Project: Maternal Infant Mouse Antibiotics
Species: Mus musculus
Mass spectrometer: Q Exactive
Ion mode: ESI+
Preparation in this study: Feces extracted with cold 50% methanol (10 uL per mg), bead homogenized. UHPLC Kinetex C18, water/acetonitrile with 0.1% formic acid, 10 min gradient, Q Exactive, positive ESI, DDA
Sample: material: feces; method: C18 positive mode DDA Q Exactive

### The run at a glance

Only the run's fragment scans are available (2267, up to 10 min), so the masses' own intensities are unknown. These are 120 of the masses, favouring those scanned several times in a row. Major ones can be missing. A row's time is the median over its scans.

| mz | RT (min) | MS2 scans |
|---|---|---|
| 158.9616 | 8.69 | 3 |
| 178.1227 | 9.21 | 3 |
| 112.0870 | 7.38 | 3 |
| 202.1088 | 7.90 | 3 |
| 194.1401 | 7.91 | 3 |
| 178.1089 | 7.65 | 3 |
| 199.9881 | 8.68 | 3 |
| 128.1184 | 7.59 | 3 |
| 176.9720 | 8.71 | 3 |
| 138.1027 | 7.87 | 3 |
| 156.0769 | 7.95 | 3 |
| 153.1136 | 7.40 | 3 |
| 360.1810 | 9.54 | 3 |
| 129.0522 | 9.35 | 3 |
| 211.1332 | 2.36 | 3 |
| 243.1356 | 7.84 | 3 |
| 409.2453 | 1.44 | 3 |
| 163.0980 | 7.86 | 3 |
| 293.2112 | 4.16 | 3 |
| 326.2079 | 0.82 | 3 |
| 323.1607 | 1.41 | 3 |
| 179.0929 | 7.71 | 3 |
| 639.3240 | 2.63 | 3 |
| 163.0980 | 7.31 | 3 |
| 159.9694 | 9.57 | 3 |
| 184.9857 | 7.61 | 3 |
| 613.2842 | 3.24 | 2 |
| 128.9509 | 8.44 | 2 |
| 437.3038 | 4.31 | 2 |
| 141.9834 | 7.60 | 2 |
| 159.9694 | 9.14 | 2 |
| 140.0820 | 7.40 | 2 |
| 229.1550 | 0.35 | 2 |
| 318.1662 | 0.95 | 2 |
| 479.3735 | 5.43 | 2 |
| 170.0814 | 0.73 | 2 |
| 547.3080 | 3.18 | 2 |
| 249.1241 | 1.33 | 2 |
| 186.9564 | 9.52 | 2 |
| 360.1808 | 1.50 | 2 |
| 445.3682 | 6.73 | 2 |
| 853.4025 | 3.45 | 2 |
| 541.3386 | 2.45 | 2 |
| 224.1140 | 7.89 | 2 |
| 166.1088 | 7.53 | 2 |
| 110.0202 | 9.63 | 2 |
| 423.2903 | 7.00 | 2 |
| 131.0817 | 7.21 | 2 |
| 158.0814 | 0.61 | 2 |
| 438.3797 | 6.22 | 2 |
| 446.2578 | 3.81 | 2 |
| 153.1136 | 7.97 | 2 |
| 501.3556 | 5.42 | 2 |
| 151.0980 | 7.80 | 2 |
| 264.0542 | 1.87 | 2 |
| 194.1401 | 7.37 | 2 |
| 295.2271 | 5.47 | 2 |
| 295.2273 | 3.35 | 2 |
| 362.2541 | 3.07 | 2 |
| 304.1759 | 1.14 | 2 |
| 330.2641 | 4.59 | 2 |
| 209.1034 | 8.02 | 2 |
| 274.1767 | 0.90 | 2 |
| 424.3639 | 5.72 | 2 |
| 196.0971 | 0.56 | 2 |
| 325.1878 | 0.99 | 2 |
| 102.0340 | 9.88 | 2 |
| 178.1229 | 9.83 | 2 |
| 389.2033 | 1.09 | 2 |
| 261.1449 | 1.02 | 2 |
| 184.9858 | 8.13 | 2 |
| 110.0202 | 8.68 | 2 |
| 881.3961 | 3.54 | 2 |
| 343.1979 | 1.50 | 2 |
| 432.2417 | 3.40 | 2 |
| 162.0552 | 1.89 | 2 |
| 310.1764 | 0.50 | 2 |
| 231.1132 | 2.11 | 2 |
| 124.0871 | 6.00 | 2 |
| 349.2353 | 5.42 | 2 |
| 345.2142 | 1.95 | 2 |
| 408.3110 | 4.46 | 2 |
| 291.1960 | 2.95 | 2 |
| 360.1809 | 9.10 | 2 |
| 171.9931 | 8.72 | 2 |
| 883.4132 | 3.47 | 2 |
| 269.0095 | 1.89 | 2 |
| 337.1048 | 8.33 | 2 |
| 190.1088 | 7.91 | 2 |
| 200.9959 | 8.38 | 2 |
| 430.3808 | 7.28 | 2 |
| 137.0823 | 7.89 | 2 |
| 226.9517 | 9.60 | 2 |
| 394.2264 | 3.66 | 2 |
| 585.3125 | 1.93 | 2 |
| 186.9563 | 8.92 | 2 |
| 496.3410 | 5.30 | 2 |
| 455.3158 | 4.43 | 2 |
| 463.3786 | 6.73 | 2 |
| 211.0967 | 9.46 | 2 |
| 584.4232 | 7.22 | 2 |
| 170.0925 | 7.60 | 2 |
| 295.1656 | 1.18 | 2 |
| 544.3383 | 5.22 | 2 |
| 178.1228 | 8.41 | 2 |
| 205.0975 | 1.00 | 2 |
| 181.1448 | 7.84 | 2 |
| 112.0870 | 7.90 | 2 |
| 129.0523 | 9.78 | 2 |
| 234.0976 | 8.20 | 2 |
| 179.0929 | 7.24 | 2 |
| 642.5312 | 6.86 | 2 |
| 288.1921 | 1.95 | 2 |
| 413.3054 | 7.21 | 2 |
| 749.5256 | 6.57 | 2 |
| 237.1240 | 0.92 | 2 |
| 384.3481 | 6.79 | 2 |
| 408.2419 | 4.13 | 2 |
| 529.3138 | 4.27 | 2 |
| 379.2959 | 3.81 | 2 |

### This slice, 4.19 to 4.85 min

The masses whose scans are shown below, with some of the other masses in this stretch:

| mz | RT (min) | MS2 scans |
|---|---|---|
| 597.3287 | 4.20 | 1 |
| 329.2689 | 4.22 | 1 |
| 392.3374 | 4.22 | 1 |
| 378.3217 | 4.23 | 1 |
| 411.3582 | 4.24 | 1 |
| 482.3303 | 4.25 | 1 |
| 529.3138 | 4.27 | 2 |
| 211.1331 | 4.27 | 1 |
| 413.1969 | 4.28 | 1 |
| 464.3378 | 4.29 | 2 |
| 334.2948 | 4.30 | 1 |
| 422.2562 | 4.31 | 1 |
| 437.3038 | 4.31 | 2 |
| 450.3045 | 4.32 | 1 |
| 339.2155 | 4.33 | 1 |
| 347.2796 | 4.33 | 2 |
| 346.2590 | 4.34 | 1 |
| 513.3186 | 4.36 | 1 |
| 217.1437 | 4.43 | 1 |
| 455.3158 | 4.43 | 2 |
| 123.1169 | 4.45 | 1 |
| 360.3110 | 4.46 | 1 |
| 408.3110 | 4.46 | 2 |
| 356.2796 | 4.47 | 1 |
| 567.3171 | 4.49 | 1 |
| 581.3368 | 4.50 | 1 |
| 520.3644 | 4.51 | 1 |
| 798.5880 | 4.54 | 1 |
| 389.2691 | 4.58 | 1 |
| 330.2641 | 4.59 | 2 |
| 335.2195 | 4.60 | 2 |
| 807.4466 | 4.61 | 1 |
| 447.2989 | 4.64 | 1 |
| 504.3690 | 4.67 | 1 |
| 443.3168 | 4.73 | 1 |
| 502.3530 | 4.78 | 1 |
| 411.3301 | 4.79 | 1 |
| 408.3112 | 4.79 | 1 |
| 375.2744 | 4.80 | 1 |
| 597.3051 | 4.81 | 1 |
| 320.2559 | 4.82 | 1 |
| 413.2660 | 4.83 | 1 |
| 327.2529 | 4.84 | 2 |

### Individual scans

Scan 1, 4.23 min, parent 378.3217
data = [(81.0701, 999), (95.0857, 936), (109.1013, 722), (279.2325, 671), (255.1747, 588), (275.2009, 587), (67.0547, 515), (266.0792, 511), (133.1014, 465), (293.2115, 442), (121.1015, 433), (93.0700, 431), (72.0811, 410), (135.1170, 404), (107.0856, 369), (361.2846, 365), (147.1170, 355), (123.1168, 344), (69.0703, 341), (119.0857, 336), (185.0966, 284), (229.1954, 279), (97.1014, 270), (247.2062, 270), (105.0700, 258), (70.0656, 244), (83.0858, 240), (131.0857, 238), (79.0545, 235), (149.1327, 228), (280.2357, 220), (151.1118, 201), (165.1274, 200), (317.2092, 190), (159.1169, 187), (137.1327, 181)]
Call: Ion formula probably C20H44NO5+. The call may need more than this one scan.
Peaks: 67.0547 C5H7+ | 69.0703 C5H9+ | 79.0545 C6H7+ | 81.0701 C6H9+ | 83.0858 C6H11+ | 93.0700 C7H9+ | 95.0857 C7H11+ | 97.1014 C7H13+ | 105.0700 C8H9+ | 107.0856 C8H11+ | 109.1013 C8H13+ | 119.0857 C9H11+ | 123.1168 C9H15+ | 131.0857 C10H11+ | 135.1170 C10H15+ | 137.1327 C10H17+ | 147.1170 C11H15+ | 149.1327 C11H17+ | 151.1118 C10H15O+ | 159.1169 C12H15+ | 165.1274 C11H17O+ | 247.2062 C17H27O+ | 279.2325 C18H31O2+

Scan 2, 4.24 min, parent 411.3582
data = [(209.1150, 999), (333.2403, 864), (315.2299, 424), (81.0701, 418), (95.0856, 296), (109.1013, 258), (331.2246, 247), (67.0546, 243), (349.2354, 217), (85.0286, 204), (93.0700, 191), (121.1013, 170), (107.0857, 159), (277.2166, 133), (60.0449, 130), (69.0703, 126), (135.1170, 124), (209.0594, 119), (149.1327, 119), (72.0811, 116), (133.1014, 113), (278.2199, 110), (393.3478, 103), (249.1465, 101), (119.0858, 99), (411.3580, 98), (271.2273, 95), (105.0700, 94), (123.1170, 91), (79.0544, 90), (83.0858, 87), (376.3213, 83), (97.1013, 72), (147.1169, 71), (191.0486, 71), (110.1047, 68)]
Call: Precursor loses H2O to 393.3478. By mass alone: 149.1327 C11H17+, 147.1169 C11H15+, 135.1170 C10H15+, 123.1170 C9H15+, 119.0858 C9H11+, 109.1013 C8H13+, 107.0857 C8H11+, 105.0700 C8H9+, 97.1013 C7H13+, 95.0856 C7H11+, 93.0700 C7H9+, 85.0286 C4H5O2+, 83.0858 C6H11+, 81.0701 C6H9+, 79.0544 C6H7+, 72.0811 C4H10N+, 69.0703 C5H9+, 67.0546 C5H7+, 60.0449 C2H6NO+.

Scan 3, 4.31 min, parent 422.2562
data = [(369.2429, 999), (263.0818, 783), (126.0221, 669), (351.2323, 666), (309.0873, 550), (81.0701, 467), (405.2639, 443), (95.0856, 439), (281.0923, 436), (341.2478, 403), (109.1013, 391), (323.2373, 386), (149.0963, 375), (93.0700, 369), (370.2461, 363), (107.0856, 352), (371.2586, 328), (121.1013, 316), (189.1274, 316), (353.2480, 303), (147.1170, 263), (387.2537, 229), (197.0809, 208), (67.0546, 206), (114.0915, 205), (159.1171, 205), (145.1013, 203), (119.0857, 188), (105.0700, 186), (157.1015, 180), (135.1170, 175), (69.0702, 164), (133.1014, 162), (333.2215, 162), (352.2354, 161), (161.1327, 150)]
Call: By mass alone: 161.1327 C12H17+, 159.1171 C12H15+, 157.1015 C12H13+, 149.0963 C10H13O+, 147.1170 C11H15+, 145.1013 C11H13+, 135.1170 C10H15+, 119.0857 C9H11+, 114.0915 C6H12NO+, 109.1013 C8H13+, 107.0856 C8H11+, 105.0700 C8H9+, 95.0856 C7H11+, 93.0700 C7H9+, 81.0701 C6H9+, 69.0702 C5H9+, 67.0546 C5H7+.

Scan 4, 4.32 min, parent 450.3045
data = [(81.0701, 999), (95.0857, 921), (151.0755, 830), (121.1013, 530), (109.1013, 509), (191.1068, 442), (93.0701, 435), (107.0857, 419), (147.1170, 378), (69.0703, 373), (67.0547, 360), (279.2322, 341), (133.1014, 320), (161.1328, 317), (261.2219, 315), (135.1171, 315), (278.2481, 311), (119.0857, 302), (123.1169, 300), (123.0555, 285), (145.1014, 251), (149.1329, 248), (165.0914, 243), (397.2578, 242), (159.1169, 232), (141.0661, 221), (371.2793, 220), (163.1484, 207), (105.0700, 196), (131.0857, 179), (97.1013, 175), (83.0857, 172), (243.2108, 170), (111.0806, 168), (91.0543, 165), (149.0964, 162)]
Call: Formula candidates: C26H44NO3S+ 0.71. Assuming C26H44NO3S+: fragments: 279.2322 C18H31O2+, 278.2481 C18H32NO+, 261.2219 C18H29O+, 243.2108 C18H27+, 191.1068 C12H15O2+, 165.0914 C10H13O2+, 163.1484 C12H19+, 161.1328 C12H17+, 159.1169 C12H15+, 151.0755 C9H11O2+, 149.1329 C11H17+, 149.0964 C10H13O+, 147.1170 C11H15+, 145.1014 C11H13+, 135.1171 C10H15+, 131.0857 C10H11+, 123.1169 C9H15+, 119.0857 C9H11+, 111.0806 C7H11O+, 109.1013 C8H13+, 107.0857 C8H11+, 105.0700 C8H9+, 97.1013 C7H13+, 95.0857 C7H11+, 93.0701 C7H9+, 91.0543 C7H7+, 83.0857 C6H11+, 81.0701 C6H9+, 69.0703 C5H9+, 67.0547 C5H7+.

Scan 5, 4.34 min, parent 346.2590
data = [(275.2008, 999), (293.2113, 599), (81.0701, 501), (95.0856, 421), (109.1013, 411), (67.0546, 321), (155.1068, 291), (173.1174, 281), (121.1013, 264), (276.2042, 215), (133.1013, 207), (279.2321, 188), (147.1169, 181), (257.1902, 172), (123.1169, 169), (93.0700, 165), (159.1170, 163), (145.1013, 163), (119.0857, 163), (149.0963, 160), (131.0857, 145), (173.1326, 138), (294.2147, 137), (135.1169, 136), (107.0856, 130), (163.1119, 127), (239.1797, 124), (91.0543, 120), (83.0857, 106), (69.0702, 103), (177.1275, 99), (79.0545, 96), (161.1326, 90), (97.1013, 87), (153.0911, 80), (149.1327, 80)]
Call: Tentatively the lipid FA 18:2;O3 (C18H32O5, [M+NH4]+).
Peaks: 67.0546 C5H7+ | 69.0702 C5H9+ | 79.0545 C6H7+ | 81.0701 C6H9+ | 83.0857 C6H11+ | 91.0543 C7H7+ | 93.0700 C7H9+ | 95.0856 C7H11+ | 97.1013 C7H13+ | 107.0856 C8H11+ | 109.1013 C8H13+ | 119.0857 C9H11+ | 123.1169 C9H15+ | 131.0857 C10H11+ | 135.1169 C10H15+ | 145.1013 C11H13+ | 147.1169 C11H15+ | 149.0963 C10H13O+ | 149.1327 C11H17+ | 153.0911 C9H13O2+ | 155.1068 C9H15O2+ | 159.1170 C12H15+ | 161.1326 C12H17+ | 163.1119 C11H15O+ | 173.1174 C9H17O3+ | 173.1326 C13H17+ | 177.1275 C12H17O+ | 257.1902 C18H25O+ | 275.2008 C18H27O2+ | 293.2113 C18H29O3+ loss of 2 H2O + NH3

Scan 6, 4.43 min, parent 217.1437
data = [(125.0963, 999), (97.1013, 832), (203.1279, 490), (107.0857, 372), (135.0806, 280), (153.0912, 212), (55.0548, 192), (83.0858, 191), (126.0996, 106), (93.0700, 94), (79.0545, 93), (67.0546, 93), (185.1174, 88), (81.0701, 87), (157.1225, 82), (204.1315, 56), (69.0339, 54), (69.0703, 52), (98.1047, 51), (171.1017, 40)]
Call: Likely Dimethyl azelate, COC(=O)CCCCCCCC(=O)OC (C11H20O4, [M+H]+).
Ranked candidates for C11H20O4 [M+H]+: Dimethyl azelate, COC(=O)CCCCCCCC(=O)OC (0.70) | 10-Methoxy-10-oxodecanoic acid, COC(=O)CCCCCCCCC(=O)O (0.04) | other (0.26)
Peaks: 55.0548 C4H7+ | 67.0546 C5H7+ | 69.0339 C4H5O+ | 69.0703 C5H9+ | 79.0545 C6H7+ | 81.0701 C6H9+ | 83.0858 C6H11+ | 93.0700 C7H9+ | 97.1013 C7H13+ | 107.0857 C8H11+ | 125.0963 C8H13O+ loss of C3H8O3 | 135.0806 C9H11O+ | 153.0912 C9H13O2+ | 157.1225 C9H17O2+ from *CCCCCCCC(=O)OC | 171.1017 C9H15O3+ loss of C2H6O | 185.1174 C10H17O3+ loss of CH4O | 203.1279 C10H19O4+ loss of CH2

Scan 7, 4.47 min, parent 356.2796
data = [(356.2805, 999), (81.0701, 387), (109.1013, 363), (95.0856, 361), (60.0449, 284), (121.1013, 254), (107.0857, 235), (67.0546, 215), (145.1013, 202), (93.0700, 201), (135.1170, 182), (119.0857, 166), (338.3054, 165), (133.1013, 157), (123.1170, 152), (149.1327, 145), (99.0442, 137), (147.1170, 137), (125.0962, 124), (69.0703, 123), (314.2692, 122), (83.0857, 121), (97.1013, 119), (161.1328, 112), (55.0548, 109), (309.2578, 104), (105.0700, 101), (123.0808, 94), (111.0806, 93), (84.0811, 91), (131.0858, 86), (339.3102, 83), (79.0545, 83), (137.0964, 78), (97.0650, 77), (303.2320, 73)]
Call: C20H38NO4+; most likely C20H37NO4 as [M+H]+. No structure assigned.
Peaks: 55.0548 C4H7+ | 60.0449 C2H6NO+ | 67.0546 C5H7+ | 69.0703 C5H9+ | 79.0545 C6H7+ | 81.0701 C6H9+ | 83.0857 C6H11+ | 84.0811 C5H10N+ | 93.0700 C7H9+ | 95.0856 C7H11+ | 97.0650 C6H9O+ | 97.1013 C7H13+ | 99.0442 C5H7O2+ | 105.0700 C8H9+ | 107.0857 C8H11+ | 109.1013 C8H13+ | 111.0806 C7H11O+ | 119.0857 C9H11+ | 123.0808 C8H11O+ | 123.1170 C9H15+ | 125.0962 C8H13O+ | 131.0858 C10H11+ | 135.1170 C10H15+ | 137.0964 C9H13O+ | 145.1013 C11H13+ | 147.1170 C11H15+ | 149.1327 C11H17+ | 161.1328 C12H17+ | 303.2320 C20H31O2+ loss of 2 H2O + NH3 | 314.2692 C18H36NO3+ loss of C2H2O | 356.2805 C20H38NO4+ (precursor)

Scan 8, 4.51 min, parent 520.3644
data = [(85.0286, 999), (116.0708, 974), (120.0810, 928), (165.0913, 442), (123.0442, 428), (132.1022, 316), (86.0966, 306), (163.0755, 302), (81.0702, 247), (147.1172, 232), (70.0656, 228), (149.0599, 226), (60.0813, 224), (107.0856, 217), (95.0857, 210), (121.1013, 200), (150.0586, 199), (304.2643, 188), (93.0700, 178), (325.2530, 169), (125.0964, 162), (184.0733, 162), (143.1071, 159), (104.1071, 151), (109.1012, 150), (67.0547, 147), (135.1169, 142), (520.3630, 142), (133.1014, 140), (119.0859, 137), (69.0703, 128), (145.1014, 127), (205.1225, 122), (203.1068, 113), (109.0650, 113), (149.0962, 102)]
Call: C30H50NO6+; most likely C30H49NO6 as [M+H]+. No structure assigned. A better scan would help confirm this.
Ranked candidates for C30H49NO6 [M+H]+: C[N+](C)(C)CC(CC(=O)[O-])OC(=O)CCCCCC=CCCCCCCCCCc1cc(O)cc(O)c1 (in silico) (0.13) | other (0.87)
Peaks: 60.0813 C3H10N+ | 67.0547 C5H7+ | 69.0703 C5H9+ | 70.0656 C4H8N+ | 81.0702 C6H9+ | 85.0286 C4H5O2+ | 86.0966 C5H12N+ | 93.0700 C7H9+ | 95.0857 C7H11+ | 104.1071 C5H14NO+ | 107.0856 C8H11+ | 109.0650 C7H9O+ | 109.1012 C8H13+ | 116.0708 C5H10NO2+ | 119.0859 C9H11+ | 120.0810 C8H10N+ | 123.0442 C7H7O2+ | 125.0964 C8H13O+ | 132.1022 C6H14NO2+ | 135.1169 C10H15+ | 143.1071 C8H15O2+ | 145.1014 C11H13+ | 147.1172 C11H15+ | 149.0599 C9H9O2+ | 149.0962 C10H13O+ | 163.0755 C10H11O2+ | 165.0913 C10H13O2+ | 203.1068 C13H15O2+ | 205.1225 C13H17O2+ | 304.2643 C20H34NO+ | 325.2530 C23H33O+ | 520.3630 C30H50NO6+ (precursor)

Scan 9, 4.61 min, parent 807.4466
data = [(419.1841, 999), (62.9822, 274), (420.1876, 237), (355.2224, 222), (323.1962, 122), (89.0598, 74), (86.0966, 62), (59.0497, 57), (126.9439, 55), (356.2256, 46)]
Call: By mass alone: 89.0598 C4H9O2+, 86.0966 C5H12N+.

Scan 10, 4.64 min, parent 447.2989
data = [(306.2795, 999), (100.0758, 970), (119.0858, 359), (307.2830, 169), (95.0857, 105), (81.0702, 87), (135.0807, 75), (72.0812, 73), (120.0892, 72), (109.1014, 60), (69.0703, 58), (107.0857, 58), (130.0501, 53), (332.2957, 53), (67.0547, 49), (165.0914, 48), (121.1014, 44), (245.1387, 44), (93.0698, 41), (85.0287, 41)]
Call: Precursor loses C2H8NO4P to 306.2795. By mass alone: 135.0807 C9H11O+, 130.0501 C5H8NO3+, 119.0858 C9H11+, 109.1014 C8H13+, 107.0857 C8H11+, 100.0758 C5H10NO+, 95.0857 C7H11+, 81.0702 C6H9+, 72.0812 C4H10N+, 69.0703 C5H9+.

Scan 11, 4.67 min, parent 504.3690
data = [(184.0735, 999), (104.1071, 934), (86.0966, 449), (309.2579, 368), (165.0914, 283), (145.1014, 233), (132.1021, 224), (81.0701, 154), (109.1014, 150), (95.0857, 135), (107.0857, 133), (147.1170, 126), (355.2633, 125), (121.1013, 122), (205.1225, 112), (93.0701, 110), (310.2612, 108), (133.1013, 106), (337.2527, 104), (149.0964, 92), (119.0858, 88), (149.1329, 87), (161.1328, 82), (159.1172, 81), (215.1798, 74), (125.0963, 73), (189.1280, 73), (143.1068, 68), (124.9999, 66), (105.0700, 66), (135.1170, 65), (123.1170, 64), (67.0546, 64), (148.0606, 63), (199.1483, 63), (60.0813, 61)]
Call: Formula candidates: C30H50NO5+ 0.89. Assuming C30H50NO5+: assigned product ions: 355.2633 C24H35O2+, 309.2579 C23H33+, 215.1798 C16H23+, 205.1225 C13H17O2+, 199.1483 C15H19+, 189.1280 C13H17O+, 165.0914 C10H13O2+, 161.1328 C12H17+, 159.1172 C12H15+, 149.1329 C11H17+, 149.0964 C10H13O+, 148.0606 C5H10NO4+, 147.1170 C11H15+, 145.1014 C11H13+, 143.1068 C8H15O2+, 135.1170 C10H15+, 132.1021 C6H14NO2+, 125.0963 C8H13O+, 123.1170 C9H15+, 119.0858 C9H11+, 109.1014 C8H13+, 107.0857 C8H11+, 105.0700 C8H9+, 104.1071 C5H14NO+, 95.0857 C7H11+, 93.0701 C7H9+, 86.0966 C5H12N+, 81.0701 C6H9+, 67.0546 C5H7+, 60.0813 C3H10N+. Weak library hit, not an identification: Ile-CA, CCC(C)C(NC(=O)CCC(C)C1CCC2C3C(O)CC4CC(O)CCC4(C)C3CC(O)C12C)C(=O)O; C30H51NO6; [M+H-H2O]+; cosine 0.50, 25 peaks. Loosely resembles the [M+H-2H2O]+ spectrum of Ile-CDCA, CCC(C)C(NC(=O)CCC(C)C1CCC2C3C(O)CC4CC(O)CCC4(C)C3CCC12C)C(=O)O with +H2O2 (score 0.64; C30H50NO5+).

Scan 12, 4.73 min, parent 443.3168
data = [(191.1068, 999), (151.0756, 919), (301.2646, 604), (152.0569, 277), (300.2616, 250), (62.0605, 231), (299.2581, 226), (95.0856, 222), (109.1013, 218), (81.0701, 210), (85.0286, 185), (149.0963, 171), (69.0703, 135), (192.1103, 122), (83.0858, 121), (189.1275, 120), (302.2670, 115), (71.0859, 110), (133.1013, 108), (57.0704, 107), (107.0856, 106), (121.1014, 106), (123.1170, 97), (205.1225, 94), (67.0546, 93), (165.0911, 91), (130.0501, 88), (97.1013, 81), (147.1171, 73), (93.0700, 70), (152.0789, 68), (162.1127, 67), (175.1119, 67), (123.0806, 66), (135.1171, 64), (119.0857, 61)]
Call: Ion formula probably C28H43O4+. A better scan would help confirm this.
Ranked candidates for C28H42O4 [M+H]+: CC(=CCCC1(C)CCc2c(C)c(O)cc(C)c2O1)CCC=C(C)CCCC(C)C(=O)O (0.07) | CC(=CCCC1(C)CCc2cc(O)c(C)c(C)c2O1)CCC=C(C)CCCC(C)C(=O)O (in silico) (0.06) | COC(=O)C(C)CCCC(C)=CCCC(C)=CCCC1(C)CCc2cc(O)cc(C)c2O1 (0.05) | COc1cc(C)c2c(c1)CCC(C)(CCC=C(C)CCC=C(C)CCCC(C)C(=O)O)O2 (0.04) | other (0.78)
Peaks: 57.0704 C4H9+ | 67.0546 C5H7+ | 69.0703 C5H9+ | 71.0859 C5H11+ | 81.0701 C6H9+ | 83.0858 C6H11+ | 85.0286 C4H5O2+ | 93.0700 C7H9+ | 95.0856 C7H11+ | 97.1013 C7H13+ | 107.0856 C8H11+ | 109.1013 C8H13+ | 119.0857 C9H11+ | 123.0806 C8H11O+ | 123.1170 C9H15+ | 135.1171 C10H15+ | 147.1171 C11H15+ | 149.0963 C10H13O+ | 151.0756 C9H11O2+ | 165.0911 C10H13O2+ | 175.1119 C12H15O+ | 189.1275 C13H17O+ | 191.1068 C12H15O2+ | 205.1225 C13H17O2+ | 299.2581 C18H35O3+

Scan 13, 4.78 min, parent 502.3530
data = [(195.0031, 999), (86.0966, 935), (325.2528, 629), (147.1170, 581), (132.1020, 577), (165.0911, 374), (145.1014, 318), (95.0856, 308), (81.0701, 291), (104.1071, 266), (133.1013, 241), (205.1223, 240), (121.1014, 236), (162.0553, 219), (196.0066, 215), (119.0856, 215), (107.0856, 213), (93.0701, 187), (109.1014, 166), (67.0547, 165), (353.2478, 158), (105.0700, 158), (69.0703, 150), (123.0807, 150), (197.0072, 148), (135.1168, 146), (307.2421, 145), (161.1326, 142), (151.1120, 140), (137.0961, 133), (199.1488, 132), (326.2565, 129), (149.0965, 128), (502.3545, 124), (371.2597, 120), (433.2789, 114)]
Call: C30H48NO5+; most likely C30H47NO5 as [M+H]+. No structure assigned.
Peaks: 67.0547 C5H7+ | 69.0703 C5H9+ | 81.0701 C6H9+ | 86.0966 C5H12N+ | 93.0701 C7H9+ | 95.0856 C7H11+ | 104.1071 C5H14NO+ | 105.0700 C8H9+ | 107.0856 C8H11+ | 109.1014 C8H13+ | 119.0856 C9H11+ | 123.0807 C8H11O+ | 132.1020 C6H14NO2+ | 135.1168 C10H15+ | 137.0961 C9H13O+ | 145.1014 C11H13+ | 147.1170 C11H15+ | 149.0965 C10H13O+ | 151.1120 C10H15O+ | 161.1326 C12H17+ | 162.0553 C9H8NO2+ | 165.0911 C10H13O2+ | 199.1488 C15H19+ | 205.1223 C13H17O2+ | 307.2421 C23H31+ | 325.2528 C23H33O+ | 353.2478 C24H33O2+ | 371.2597 C24H35O3+ | 502.3545 C30H48NO5+ (precursor)

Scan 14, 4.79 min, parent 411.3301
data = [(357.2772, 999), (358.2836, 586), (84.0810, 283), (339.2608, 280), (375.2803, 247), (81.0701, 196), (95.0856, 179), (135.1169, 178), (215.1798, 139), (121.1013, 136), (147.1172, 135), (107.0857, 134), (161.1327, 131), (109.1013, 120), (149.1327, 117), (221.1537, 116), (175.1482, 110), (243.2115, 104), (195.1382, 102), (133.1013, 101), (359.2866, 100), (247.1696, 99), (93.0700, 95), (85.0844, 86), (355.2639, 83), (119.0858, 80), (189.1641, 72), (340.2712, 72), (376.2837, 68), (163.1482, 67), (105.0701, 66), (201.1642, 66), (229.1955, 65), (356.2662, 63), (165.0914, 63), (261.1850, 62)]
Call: The ion is C24H44NO4+. What was isolated is the M+1 isotope of that ion.

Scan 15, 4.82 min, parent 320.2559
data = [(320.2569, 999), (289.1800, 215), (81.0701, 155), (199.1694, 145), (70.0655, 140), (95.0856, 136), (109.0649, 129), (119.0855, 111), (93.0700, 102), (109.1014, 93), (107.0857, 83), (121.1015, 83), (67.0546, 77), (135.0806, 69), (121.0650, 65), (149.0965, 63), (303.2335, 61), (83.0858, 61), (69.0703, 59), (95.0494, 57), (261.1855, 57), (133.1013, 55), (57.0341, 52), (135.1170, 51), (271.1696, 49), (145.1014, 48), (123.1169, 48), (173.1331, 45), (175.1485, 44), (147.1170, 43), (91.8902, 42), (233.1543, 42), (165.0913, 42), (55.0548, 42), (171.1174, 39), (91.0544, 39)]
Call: Ion formula probably C18H35NNaO2+. This ion alone may not settle the call.
Peaks: 55.0548 C4H7+ | 57.0341 C3H5O+ | 67.0546 C5H7+ | 69.0703 C5H9+ | 70.0655 C4H8N+ | 81.0701 C6H9+ | 83.0858 C6H11+ | 91.0544 C7H7+ | 93.0700 C7H9+ | 95.0494 C6H7O+ | 95.0856 C7H11+ | 107.0857 C8H11+ | 109.0649 C7H9O+ | 109.1014 C8H13+ | 119.0855 C9H11+ | 121.0650 C8H9O+ | 123.1169 C9H15+ | 135.0806 C9H11O+ | 135.1170 C10H15+ | 145.1014 C11H13+ | 147.1170 C11H15+ | 149.0965 C10H13O+ | 173.1331 C13H17+ | 175.1485 C13H19+ | 199.1694 C12H23O2+ | 320.2569 C18H35NNaO2+ (precursor)

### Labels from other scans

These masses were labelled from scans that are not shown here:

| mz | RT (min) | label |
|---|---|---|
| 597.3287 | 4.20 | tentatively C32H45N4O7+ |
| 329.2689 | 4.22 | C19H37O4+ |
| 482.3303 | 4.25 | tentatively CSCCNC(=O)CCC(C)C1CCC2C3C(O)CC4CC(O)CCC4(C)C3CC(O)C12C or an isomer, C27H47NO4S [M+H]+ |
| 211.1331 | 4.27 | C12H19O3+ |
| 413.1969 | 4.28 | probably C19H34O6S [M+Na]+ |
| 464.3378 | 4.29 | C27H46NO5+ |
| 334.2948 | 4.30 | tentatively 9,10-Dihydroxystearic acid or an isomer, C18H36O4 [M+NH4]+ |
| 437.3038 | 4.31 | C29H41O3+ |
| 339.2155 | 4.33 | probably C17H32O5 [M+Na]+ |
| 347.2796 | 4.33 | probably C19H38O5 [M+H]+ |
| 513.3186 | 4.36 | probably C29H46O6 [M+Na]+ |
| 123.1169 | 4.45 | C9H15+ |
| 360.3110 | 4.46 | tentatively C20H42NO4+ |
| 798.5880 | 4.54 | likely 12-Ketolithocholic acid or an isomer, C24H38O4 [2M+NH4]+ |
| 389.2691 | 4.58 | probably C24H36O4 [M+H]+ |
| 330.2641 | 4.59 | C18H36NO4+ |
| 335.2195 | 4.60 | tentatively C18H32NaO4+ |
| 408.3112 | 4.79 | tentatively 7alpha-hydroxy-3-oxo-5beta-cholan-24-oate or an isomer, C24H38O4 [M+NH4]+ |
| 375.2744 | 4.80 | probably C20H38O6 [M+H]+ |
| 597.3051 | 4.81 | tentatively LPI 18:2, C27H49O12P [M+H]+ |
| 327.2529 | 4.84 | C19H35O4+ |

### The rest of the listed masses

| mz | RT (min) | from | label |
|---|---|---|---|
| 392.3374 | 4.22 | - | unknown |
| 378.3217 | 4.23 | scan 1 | tentatively C20H44NO5+ |
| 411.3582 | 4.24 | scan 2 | unknown |
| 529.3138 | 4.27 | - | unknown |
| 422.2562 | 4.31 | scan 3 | unknown |
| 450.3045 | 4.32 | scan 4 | unknown |
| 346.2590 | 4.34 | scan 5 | tentatively FA 18:2;O3, C18H32O5 [M+NH4]+ |
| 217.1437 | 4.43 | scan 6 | likely Dimethyl azelate, C11H20O4 [M+H]+ |
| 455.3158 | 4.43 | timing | probably [M+H-2H2O]+ of the molecule that gives 513.3186 (C29H46O6) |
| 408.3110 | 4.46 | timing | probably [M+NH4]+ of the molecule that gives 798.5880 (likely 12-Ketolithocholic acid or an isomer) |
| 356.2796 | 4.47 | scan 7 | probably C20H37NO4 [M+H]+ |
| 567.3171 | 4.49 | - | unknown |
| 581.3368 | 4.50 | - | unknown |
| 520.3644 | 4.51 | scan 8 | probably C30H49NO6 [M+H]+ |
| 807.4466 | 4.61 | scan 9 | unknown |
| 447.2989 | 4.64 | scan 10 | unknown |
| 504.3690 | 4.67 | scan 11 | unknown |
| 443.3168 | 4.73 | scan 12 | tentatively C28H43O4+ |
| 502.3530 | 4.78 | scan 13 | probably C30H47NO5 [M+H]+ |
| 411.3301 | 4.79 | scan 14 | perhaps an isotope peak of C24H44NO4+ |
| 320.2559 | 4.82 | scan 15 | tentatively C18H35NNaO2+ |
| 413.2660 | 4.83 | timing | probably [M+Na]+ of the molecule that gives 408.3112 (tentatively 7alpha-hydroxy-3-oxo-5beta-cholan-24-oate or an isomer) |

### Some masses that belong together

- At 4.36 min, 2 masses probably come from one molecule, C29H46O6: 513.3186 [M+Na]+ and 455.3158 [M+H-2H2O]+.
- At 4.54 min, 2 masses probably come from one molecule, likely 12-Ketolithocholic acid or an isomer (C24H38O4): 798.5880 [2M+NH4]+ and 408.3110 [M+NH4]+.
- At 4.79 min, 2 masses probably come from one molecule, tentatively 7alpha-hydroxy-3-oxo-5beta-cholan-24-oate or an isomer (C24H38O4): 408.3112 [M+NH4]+ and 413.2660 [M+Na]+.